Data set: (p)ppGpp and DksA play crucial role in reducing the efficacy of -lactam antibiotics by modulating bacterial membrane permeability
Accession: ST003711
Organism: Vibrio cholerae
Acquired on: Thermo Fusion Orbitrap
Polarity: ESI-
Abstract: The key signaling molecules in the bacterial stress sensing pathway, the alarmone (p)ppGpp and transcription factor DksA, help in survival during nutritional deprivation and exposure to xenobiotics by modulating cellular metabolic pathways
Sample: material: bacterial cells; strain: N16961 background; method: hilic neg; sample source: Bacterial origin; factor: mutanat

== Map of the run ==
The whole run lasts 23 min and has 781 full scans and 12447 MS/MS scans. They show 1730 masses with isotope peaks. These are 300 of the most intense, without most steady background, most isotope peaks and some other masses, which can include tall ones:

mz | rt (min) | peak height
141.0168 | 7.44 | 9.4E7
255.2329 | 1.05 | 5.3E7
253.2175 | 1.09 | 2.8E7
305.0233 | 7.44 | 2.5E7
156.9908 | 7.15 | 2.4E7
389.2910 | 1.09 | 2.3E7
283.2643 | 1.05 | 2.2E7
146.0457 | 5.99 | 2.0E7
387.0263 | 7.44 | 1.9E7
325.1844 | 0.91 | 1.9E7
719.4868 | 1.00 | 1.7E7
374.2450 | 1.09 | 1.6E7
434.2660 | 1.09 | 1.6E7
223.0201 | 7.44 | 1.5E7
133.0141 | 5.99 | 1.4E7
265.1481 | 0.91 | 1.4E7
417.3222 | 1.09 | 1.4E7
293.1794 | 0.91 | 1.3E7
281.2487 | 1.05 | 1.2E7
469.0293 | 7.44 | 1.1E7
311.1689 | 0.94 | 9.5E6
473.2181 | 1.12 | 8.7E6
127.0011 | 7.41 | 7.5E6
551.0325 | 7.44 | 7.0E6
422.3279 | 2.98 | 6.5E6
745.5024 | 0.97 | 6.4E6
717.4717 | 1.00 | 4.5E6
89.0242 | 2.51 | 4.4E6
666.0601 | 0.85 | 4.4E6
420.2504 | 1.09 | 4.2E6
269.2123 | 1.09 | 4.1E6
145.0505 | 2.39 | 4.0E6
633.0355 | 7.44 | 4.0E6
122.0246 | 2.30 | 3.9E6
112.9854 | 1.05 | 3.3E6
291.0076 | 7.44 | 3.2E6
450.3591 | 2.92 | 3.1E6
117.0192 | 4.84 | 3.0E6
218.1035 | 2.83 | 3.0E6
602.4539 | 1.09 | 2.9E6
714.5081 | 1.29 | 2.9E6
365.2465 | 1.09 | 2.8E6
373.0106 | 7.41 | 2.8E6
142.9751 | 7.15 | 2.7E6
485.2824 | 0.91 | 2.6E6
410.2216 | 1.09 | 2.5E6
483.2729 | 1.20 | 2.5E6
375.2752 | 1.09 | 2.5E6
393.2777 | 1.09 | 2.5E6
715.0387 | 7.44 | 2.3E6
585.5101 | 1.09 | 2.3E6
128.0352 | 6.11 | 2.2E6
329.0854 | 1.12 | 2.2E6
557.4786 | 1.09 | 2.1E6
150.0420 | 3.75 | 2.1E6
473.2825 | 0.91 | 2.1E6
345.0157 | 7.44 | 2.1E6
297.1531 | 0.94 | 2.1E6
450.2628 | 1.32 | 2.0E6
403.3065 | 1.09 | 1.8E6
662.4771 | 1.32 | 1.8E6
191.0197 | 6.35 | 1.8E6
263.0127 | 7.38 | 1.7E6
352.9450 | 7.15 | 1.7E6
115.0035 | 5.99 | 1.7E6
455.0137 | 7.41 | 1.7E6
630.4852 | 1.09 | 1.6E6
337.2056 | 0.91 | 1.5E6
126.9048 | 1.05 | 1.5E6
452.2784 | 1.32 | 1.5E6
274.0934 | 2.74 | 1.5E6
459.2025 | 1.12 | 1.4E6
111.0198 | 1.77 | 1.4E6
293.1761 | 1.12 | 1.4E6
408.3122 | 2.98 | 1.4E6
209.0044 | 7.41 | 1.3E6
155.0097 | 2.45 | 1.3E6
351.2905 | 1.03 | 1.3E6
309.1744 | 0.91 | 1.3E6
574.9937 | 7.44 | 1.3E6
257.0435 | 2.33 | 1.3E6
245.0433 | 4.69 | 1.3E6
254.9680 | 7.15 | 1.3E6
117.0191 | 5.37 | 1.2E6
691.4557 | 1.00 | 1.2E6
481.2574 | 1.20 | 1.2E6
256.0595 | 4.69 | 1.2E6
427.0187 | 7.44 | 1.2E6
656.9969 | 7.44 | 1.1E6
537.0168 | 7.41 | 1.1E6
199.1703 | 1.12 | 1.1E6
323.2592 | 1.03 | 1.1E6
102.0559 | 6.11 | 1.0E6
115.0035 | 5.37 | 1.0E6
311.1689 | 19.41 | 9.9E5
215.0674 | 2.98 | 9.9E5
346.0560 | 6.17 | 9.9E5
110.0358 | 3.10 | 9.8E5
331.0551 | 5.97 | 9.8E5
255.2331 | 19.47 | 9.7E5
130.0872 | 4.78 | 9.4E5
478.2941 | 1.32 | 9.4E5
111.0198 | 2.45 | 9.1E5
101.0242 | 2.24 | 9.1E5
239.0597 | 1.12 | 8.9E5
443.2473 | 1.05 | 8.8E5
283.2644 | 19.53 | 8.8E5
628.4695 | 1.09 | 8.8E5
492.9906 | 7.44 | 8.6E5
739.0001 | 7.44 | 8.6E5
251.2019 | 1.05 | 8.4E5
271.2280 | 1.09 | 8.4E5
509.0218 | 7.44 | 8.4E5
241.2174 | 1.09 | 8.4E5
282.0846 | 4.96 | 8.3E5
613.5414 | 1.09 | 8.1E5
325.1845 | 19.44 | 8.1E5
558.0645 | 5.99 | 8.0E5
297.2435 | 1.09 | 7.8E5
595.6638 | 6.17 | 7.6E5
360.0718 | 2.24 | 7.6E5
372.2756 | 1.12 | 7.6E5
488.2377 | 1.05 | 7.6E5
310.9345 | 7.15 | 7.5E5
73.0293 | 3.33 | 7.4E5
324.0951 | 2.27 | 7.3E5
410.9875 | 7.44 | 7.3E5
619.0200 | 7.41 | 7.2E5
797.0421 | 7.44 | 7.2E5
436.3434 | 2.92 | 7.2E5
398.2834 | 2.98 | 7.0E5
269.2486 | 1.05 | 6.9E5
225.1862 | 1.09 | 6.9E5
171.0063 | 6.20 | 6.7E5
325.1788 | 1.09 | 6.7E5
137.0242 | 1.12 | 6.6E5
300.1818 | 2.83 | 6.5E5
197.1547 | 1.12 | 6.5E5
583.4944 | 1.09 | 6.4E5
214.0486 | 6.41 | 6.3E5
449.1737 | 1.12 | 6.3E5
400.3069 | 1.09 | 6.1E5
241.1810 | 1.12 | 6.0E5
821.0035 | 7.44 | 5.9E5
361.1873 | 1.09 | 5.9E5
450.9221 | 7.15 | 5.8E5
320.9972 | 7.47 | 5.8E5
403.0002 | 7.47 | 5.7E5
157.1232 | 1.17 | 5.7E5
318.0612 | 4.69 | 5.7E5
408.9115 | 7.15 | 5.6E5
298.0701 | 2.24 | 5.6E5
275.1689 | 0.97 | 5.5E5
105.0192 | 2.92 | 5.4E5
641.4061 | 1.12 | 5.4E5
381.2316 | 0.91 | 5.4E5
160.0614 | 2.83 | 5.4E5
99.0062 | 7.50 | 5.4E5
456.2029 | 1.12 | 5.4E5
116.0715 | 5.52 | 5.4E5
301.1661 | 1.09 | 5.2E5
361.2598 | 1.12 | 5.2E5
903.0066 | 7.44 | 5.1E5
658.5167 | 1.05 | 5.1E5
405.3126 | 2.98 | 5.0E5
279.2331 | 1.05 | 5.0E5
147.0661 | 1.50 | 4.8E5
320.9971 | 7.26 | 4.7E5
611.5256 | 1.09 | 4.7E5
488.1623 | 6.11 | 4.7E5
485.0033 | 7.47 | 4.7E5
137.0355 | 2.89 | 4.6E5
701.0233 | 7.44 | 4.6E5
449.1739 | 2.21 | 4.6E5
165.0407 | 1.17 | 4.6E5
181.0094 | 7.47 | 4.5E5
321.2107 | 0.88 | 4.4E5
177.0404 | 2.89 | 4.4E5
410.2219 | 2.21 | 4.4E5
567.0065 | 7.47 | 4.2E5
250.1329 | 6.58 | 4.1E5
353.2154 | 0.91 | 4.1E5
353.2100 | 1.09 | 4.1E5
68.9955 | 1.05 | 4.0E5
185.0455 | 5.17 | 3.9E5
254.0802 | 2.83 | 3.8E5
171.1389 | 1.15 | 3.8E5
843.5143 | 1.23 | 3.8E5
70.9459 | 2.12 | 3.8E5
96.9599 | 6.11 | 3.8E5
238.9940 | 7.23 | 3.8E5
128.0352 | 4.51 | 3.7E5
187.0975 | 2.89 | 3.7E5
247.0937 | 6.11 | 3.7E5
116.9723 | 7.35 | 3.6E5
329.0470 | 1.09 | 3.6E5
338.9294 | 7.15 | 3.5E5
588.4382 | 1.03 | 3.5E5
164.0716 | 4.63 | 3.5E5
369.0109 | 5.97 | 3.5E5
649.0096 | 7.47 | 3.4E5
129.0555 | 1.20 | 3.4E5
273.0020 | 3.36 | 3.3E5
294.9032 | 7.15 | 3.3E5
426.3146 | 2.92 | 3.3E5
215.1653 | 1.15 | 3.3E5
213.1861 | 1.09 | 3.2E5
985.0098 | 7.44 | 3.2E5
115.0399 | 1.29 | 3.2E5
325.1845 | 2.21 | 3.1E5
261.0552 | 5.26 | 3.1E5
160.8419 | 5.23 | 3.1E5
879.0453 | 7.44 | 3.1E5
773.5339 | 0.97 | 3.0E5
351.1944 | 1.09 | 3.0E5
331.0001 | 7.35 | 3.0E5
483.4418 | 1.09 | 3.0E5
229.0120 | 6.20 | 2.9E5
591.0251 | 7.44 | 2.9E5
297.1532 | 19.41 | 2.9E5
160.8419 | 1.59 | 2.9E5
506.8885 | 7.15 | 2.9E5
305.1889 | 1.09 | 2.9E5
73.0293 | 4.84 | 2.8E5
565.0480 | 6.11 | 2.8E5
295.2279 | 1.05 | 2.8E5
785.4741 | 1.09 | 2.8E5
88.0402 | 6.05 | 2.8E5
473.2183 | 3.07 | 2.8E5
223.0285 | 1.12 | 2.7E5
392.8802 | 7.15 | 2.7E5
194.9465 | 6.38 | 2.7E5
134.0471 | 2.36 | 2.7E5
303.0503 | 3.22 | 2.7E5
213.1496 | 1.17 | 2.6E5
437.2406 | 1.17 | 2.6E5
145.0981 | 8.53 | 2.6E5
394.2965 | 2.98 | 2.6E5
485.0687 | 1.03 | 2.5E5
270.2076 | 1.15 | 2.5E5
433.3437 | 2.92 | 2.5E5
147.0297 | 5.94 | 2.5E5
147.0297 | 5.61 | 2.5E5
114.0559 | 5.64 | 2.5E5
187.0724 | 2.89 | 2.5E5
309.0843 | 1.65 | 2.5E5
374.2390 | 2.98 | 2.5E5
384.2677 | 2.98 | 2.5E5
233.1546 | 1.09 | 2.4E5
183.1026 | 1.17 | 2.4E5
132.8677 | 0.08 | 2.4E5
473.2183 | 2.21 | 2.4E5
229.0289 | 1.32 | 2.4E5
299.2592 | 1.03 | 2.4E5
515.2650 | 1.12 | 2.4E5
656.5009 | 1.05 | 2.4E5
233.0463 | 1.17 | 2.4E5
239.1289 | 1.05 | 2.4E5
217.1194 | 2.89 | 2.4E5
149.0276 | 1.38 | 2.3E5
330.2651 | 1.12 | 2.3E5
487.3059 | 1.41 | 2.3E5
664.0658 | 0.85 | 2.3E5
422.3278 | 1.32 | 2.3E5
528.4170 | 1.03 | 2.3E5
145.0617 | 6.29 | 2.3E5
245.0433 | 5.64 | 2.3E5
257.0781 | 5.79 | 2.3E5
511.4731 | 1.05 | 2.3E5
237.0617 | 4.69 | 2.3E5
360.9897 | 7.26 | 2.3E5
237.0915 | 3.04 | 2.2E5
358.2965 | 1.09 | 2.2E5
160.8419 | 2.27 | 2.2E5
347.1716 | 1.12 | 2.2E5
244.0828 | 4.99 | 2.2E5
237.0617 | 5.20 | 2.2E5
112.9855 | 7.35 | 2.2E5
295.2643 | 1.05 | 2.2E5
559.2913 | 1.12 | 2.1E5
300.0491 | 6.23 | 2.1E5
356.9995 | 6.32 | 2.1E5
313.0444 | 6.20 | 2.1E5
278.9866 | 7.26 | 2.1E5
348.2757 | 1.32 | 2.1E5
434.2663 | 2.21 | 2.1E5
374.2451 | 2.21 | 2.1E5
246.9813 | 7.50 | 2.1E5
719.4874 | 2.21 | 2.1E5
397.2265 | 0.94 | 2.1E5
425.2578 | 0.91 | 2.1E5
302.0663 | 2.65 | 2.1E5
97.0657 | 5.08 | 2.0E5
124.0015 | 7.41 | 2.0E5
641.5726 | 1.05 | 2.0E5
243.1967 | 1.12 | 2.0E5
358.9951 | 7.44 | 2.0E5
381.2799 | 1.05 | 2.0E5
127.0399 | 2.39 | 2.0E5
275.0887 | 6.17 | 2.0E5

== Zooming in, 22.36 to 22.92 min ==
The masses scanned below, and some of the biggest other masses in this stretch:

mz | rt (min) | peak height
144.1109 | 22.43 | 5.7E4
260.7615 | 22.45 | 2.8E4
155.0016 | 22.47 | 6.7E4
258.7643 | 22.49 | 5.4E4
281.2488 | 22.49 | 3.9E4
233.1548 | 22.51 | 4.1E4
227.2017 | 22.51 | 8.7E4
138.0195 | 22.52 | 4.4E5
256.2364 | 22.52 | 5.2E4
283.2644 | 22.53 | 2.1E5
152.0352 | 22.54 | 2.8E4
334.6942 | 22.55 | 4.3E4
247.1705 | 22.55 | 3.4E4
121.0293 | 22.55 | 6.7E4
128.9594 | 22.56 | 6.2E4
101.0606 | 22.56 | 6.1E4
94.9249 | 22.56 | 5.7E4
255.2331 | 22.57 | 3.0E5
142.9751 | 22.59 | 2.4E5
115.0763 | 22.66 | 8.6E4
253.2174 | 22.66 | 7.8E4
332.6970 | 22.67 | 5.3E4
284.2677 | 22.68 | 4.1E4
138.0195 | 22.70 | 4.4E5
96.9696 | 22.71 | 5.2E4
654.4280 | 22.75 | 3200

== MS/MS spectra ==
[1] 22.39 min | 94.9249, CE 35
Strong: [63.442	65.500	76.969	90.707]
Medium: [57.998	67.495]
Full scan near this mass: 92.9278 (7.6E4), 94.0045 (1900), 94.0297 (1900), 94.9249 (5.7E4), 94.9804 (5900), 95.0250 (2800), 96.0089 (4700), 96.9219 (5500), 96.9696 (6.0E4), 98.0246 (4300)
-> Likely inorganic or metal-containing ion. A better scan would help confirm this.

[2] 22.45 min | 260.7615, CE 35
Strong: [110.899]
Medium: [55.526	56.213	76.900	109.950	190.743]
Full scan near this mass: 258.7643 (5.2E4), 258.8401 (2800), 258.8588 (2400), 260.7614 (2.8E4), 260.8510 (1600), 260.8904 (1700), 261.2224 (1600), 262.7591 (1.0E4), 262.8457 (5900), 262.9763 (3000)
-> Likely inorganic or metal-containing ion. A better scan would help confirm this.

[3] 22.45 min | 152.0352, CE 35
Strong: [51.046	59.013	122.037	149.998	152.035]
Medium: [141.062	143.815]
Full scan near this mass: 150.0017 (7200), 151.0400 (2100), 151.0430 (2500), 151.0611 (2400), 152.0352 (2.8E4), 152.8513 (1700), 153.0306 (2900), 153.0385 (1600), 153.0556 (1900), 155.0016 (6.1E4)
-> Composition C7H6NO3-; not identified further. A better scan would help confirm this.

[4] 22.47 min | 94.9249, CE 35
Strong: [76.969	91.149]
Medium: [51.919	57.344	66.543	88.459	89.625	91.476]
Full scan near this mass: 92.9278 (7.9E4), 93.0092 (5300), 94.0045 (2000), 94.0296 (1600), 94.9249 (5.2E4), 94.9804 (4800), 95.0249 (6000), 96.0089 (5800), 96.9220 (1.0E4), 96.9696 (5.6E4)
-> Likely inorganic or metal-containing ion.

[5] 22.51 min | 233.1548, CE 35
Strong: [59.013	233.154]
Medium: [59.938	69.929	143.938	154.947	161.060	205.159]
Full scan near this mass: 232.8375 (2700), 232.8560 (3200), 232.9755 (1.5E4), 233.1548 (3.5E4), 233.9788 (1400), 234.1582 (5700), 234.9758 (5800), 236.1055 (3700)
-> C15H21O2-; most likely C15H22O2 as [M-H]-. No structure assigned.
Annotated peaks: 59.013: C2H3O2-; 161.060: C10H9O2- loss of C5H12; 205.159: C14H21O- loss of CO; 233.154: precursor

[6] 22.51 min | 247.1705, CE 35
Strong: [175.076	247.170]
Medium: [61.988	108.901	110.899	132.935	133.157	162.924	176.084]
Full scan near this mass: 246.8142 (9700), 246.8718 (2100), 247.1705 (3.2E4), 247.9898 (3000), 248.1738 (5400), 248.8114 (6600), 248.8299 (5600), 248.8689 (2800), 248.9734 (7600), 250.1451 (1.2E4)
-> Tentative composition C16H23O2-.

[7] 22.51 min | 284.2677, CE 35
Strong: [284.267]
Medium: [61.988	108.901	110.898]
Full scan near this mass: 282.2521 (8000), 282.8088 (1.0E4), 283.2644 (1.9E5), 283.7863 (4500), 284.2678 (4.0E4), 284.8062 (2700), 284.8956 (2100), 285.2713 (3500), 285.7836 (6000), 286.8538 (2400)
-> Composition C18H35O2-; not identified further. The selected precursor is its M+1 isotope peak.

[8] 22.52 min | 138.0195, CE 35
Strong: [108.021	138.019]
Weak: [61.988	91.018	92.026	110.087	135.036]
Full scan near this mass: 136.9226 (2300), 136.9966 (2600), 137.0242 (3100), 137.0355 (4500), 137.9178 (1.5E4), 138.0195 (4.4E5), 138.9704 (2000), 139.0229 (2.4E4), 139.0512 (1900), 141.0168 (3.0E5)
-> C6H4NO3-; most likely C6H5NO3 as [M-H]-. No structure assigned.

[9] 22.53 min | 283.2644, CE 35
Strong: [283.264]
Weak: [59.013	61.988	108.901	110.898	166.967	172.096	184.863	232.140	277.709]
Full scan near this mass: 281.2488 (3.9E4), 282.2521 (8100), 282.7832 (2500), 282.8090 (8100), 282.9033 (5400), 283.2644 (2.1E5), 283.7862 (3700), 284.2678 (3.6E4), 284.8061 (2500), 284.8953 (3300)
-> Composition C18H35O2-; not identified further.

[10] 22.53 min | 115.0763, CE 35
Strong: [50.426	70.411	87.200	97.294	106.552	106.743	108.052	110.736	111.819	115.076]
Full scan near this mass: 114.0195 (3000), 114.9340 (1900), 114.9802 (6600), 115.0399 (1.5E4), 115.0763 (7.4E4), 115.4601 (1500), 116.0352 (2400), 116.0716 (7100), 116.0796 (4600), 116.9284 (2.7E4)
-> Tentative composition C6H11O2-. A better scan would help confirm this. Some main peaks are unassigned, so the spectrum may be mixed.

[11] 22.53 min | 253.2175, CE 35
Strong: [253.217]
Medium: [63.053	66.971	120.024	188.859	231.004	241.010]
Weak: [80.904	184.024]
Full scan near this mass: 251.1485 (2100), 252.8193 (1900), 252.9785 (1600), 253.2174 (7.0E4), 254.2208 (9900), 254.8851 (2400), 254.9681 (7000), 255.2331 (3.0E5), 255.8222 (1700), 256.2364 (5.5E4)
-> Tentative composition C16H29O2-.

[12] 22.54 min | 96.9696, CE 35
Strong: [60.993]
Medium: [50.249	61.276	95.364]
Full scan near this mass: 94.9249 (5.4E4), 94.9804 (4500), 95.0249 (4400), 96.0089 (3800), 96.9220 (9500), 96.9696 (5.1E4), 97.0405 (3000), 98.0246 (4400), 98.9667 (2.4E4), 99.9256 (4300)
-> Tentative composition CH2ClO3-. A better scan would help confirm this.
Structure candidates, most likely first: Carbonic acid, O=C(O)O as [M+Cl]-, p=20%; chloromethanetriol, OC(O)(O)Cl as [M-H]-, p=9%; not listed, p=71%
Annotated peaks: 60.993: CHO3- loss of HCl

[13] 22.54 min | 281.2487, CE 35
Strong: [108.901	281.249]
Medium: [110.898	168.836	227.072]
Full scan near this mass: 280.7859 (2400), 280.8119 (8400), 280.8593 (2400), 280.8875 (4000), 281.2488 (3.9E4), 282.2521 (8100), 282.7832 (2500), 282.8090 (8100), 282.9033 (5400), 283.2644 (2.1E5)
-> Tentative composition C18H33O2-. A better scan would help confirm this.

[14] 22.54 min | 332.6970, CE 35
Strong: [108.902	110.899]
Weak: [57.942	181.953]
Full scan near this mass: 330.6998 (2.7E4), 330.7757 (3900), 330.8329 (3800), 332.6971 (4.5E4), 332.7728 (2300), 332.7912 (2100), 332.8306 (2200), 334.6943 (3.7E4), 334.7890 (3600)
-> Likely inorganic or metal-containing ion. A better scan would help confirm this.

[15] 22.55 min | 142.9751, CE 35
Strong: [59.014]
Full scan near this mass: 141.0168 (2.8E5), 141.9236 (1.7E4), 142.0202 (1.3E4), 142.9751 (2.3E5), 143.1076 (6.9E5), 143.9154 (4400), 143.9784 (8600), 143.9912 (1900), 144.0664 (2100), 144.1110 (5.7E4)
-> Tentative composition C2H4ClO5-. This ion alone may not settle the call. The spectrum may be mixed.

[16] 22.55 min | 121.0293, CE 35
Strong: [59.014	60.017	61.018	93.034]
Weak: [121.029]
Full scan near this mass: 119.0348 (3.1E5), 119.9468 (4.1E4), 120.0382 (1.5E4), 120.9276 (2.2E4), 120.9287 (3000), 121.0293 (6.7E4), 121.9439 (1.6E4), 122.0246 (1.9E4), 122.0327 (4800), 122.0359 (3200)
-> C7H5O2-; most likely C7H6O2 as [M-H]-. No structure assigned.

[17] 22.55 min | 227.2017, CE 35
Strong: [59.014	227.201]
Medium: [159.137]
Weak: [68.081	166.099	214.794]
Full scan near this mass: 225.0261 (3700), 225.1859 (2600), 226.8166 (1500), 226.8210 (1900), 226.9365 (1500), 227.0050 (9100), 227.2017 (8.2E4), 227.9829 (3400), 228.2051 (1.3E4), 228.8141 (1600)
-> C14H27O2-; most likely C14H28O2 as [M-H]-. No structure assigned.
Structure candidates for C14H28O2 [M-H]-, most likely first: Dodecyl acetate, CCCCCCCCCCCCOC(C)=O, p=25%; not listed, p=75%
Annotated peaks: 59.014: C2H3O2-; 227.201: precursor

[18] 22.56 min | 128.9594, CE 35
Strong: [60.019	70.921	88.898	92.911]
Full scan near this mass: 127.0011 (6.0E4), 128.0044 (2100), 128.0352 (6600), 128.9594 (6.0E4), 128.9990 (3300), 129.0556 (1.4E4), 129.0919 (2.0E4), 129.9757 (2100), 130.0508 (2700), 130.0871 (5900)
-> Likely inorganic or metal-containing ion.

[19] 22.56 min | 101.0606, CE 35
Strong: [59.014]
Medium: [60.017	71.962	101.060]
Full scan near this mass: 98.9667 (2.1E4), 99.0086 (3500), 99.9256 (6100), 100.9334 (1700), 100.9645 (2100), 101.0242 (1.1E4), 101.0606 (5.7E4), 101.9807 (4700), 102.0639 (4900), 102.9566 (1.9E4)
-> Tentative composition C5H9O2-.
Annotated peaks: 59.014: C2H3O2- loss of C3H6; 101.060: precursor

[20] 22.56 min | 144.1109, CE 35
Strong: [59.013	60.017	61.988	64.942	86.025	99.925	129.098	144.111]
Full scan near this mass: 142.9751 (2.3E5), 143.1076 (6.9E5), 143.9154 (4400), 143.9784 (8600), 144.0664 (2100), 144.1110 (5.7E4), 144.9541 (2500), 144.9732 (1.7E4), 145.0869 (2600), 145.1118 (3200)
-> Tentative composition C8H15O2-. The selected precursor is its M+1 isotope peak.

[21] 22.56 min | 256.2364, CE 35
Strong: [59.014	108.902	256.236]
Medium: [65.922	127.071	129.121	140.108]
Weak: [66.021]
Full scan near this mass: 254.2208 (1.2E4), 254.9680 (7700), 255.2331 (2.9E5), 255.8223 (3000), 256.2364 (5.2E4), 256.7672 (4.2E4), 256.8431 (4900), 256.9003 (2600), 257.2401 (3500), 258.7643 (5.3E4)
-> Composition C16H31O2-; not identified further. The selected precursor is its M+1 isotope peak. The spectrum may be mixed.

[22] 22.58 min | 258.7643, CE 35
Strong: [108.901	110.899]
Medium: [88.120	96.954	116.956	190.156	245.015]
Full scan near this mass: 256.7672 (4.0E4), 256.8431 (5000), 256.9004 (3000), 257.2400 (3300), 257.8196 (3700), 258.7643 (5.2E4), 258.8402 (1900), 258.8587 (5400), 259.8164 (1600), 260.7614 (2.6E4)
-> Likely inorganic or metal-containing ion.

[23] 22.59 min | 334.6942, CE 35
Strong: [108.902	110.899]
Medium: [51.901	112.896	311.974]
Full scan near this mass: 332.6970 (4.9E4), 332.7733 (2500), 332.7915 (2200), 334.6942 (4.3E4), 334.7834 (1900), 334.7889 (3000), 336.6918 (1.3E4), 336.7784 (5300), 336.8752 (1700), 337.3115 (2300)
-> Likely inorganic or metal-containing ion.

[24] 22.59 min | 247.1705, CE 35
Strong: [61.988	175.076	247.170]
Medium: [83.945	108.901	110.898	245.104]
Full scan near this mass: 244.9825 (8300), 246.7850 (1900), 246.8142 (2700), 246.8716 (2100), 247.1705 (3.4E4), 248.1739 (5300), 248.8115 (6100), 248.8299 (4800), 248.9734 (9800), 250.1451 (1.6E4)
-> Tentative composition C16H23O2-.

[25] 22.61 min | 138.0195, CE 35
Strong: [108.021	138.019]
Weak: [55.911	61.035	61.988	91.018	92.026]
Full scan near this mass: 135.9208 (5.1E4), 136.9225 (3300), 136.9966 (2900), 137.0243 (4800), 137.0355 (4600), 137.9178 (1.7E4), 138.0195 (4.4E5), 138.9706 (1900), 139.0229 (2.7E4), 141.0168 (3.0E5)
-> Composition C6H4NO3-; not identified further.

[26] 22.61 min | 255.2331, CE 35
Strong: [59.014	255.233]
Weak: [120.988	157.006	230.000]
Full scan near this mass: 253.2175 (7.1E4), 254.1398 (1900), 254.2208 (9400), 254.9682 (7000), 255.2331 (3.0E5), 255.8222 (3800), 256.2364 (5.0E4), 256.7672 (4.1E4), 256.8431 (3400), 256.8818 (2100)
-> C16H31O2-; most likely C16H32O2 as [M-H]-. No structure assigned.
Structure candidates for C16H32O2 [M-H]-, most likely first: tetradecan-2-yl acetate, CCCCCCCCCCCCC(C)OC(C)=O, p=5%; Tetradecyl acetate, CCCCCCCCCCCCCCOC(C)=O, p=4%; tetradecan-6-yl acetate, CCCCCCCCC(CCCCC)OC(C)=O, p=4%; tetradecan-7-yl acetate, CCCCCCCC(CCCCCC)OC(C)=O, p=4%; not listed, p=83%
Annotated peaks: 59.014: C2H3O2-; 255.233: precursor

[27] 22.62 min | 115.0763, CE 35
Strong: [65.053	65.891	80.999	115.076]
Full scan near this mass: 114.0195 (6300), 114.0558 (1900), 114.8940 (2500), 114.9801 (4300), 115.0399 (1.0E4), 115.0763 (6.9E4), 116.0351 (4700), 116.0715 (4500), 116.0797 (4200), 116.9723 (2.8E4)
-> Tentative composition C6H11O2-. A better scan would help confirm this. Some main peaks are unassigned, so the spectrum may be mixed.

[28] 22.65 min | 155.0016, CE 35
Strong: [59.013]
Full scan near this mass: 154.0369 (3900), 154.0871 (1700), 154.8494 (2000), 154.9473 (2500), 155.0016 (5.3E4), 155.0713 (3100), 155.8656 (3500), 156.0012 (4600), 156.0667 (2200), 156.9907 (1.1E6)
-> Tentative composition C3H7O5S-. The call may need more than this one scan.
Structure candidates for C3H8O5S [M-H]-, most likely first: LLQ, O=S(=O)(O)CC(O)CO, p=45%; 2,2-dihydroxypropane-1-sulfonic acid, CC(O)(O)CS(=O)(=O)O, p=3%; not listed, p=52%
Annotated peaks: 59.013: C2H3O2- loss of CH4O3S

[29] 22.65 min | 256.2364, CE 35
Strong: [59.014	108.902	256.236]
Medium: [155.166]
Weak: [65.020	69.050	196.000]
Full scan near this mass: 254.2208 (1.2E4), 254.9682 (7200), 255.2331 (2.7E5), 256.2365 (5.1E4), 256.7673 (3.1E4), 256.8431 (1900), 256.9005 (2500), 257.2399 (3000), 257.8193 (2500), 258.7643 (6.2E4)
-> Composition C16H31O2-; not identified further. The selected precursor is its M+1 isotope peak.

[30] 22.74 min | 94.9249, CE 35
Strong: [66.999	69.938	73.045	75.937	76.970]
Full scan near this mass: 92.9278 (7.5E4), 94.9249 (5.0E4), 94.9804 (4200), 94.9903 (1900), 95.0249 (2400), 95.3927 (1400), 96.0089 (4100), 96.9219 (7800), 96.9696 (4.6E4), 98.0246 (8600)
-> Likely inorganic or metal-containing ion.

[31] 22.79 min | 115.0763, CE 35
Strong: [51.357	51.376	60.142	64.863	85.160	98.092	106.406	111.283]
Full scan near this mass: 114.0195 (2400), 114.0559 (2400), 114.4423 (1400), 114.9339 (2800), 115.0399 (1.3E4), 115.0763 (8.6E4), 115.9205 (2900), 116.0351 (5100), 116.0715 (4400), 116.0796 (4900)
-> Tentative composition C6H11O2-. A better scan would help confirm this. Some main peaks are unassigned, so the spectrum may be mixed.

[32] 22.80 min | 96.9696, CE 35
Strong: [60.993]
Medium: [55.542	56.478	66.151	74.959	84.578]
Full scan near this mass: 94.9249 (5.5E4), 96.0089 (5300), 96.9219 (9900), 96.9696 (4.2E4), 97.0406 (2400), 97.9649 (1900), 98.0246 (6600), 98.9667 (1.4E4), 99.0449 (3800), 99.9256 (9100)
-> Tentative composition CH2ClO3-. A better scan would help confirm this. Some main peaks are unassigned, so the spectrum may be mixed.

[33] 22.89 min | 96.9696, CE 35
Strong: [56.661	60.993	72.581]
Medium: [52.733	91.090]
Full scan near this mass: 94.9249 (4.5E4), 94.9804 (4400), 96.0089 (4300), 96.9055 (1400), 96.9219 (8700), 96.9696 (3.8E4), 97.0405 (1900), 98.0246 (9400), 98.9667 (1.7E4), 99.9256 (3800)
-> Tentative composition CH2ClO3-. A better scan would help confirm this. Some main peaks are unassigned, so the spectrum may be mixed.

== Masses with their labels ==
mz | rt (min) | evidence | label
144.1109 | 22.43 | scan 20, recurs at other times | perhaps an isotope peak of C8H15O2- (perhaps background, or a peak's tail)
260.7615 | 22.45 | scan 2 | probably an inorganic or metal-containing ion
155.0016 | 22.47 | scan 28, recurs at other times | tentatively C3H7O5S- (perhaps background, or a peak's tail)
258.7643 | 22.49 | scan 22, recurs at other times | probably an inorganic or metal-containing ion (perhaps background, or a peak's tail)
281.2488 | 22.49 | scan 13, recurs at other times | tentatively C18H33O2- (perhaps background, or a peak's tail)
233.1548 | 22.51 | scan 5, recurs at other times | probably C15H22O2 [M-H]- (perhaps background, or a peak's tail)
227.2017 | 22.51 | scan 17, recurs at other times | probably C14H28O2 [M-H]- (perhaps background, or a peak's tail)
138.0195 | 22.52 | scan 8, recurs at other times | probably C6H5NO3 [M-H]- (perhaps background, or a peak's tail)
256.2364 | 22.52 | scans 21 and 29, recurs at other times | perhaps an isotope peak of C16H31O2- (perhaps background, or a peak's tail)
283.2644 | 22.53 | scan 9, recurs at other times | probably C18H35O2- (perhaps background, or a peak's tail)
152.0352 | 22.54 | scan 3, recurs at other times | probably C7H6NO3- (perhaps background, or a peak's tail)
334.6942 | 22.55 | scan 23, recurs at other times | probably an inorganic or metal-containing ion (perhaps background, or a peak's tail)
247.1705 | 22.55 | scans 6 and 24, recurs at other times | tentatively C16H23O2- (perhaps background, or a peak's tail)
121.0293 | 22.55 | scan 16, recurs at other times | probably C7H6O2 [M-H]- (perhaps background, or a peak's tail)
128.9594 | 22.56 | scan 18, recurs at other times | probably an inorganic or metal-containing ion (perhaps background, or a peak's tail)
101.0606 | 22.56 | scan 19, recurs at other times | tentatively C5H9O2- (perhaps background, or a peak's tail)
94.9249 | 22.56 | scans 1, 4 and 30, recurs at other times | probably an inorganic or metal-containing ion (perhaps background, or a peak's tail)
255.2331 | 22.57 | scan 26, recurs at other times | probably C16H32O2 [M-H]- (perhaps background, or a peak's tail)
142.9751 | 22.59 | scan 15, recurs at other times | tentatively C2H4ClO5- (the spectrum may be mixed) (perhaps background, or a peak's tail)
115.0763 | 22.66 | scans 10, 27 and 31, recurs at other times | tentatively C6H11O2- (the spectrum may be mixed) (perhaps background, or a peak's tail)
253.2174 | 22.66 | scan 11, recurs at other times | tentatively C16H29O2- (perhaps background, or a peak's tail)
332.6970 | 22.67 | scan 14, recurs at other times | probably an inorganic or metal-containing ion (perhaps background, or a peak's tail)
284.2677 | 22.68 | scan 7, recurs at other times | perhaps an isotope peak of C18H35O2- (perhaps background, or a peak's tail)
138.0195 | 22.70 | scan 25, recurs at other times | probably C6H4NO3- (perhaps background, or a peak's tail)
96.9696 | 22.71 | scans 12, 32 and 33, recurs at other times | tentatively CH2ClO3- (perhaps background, or a peak's tail)
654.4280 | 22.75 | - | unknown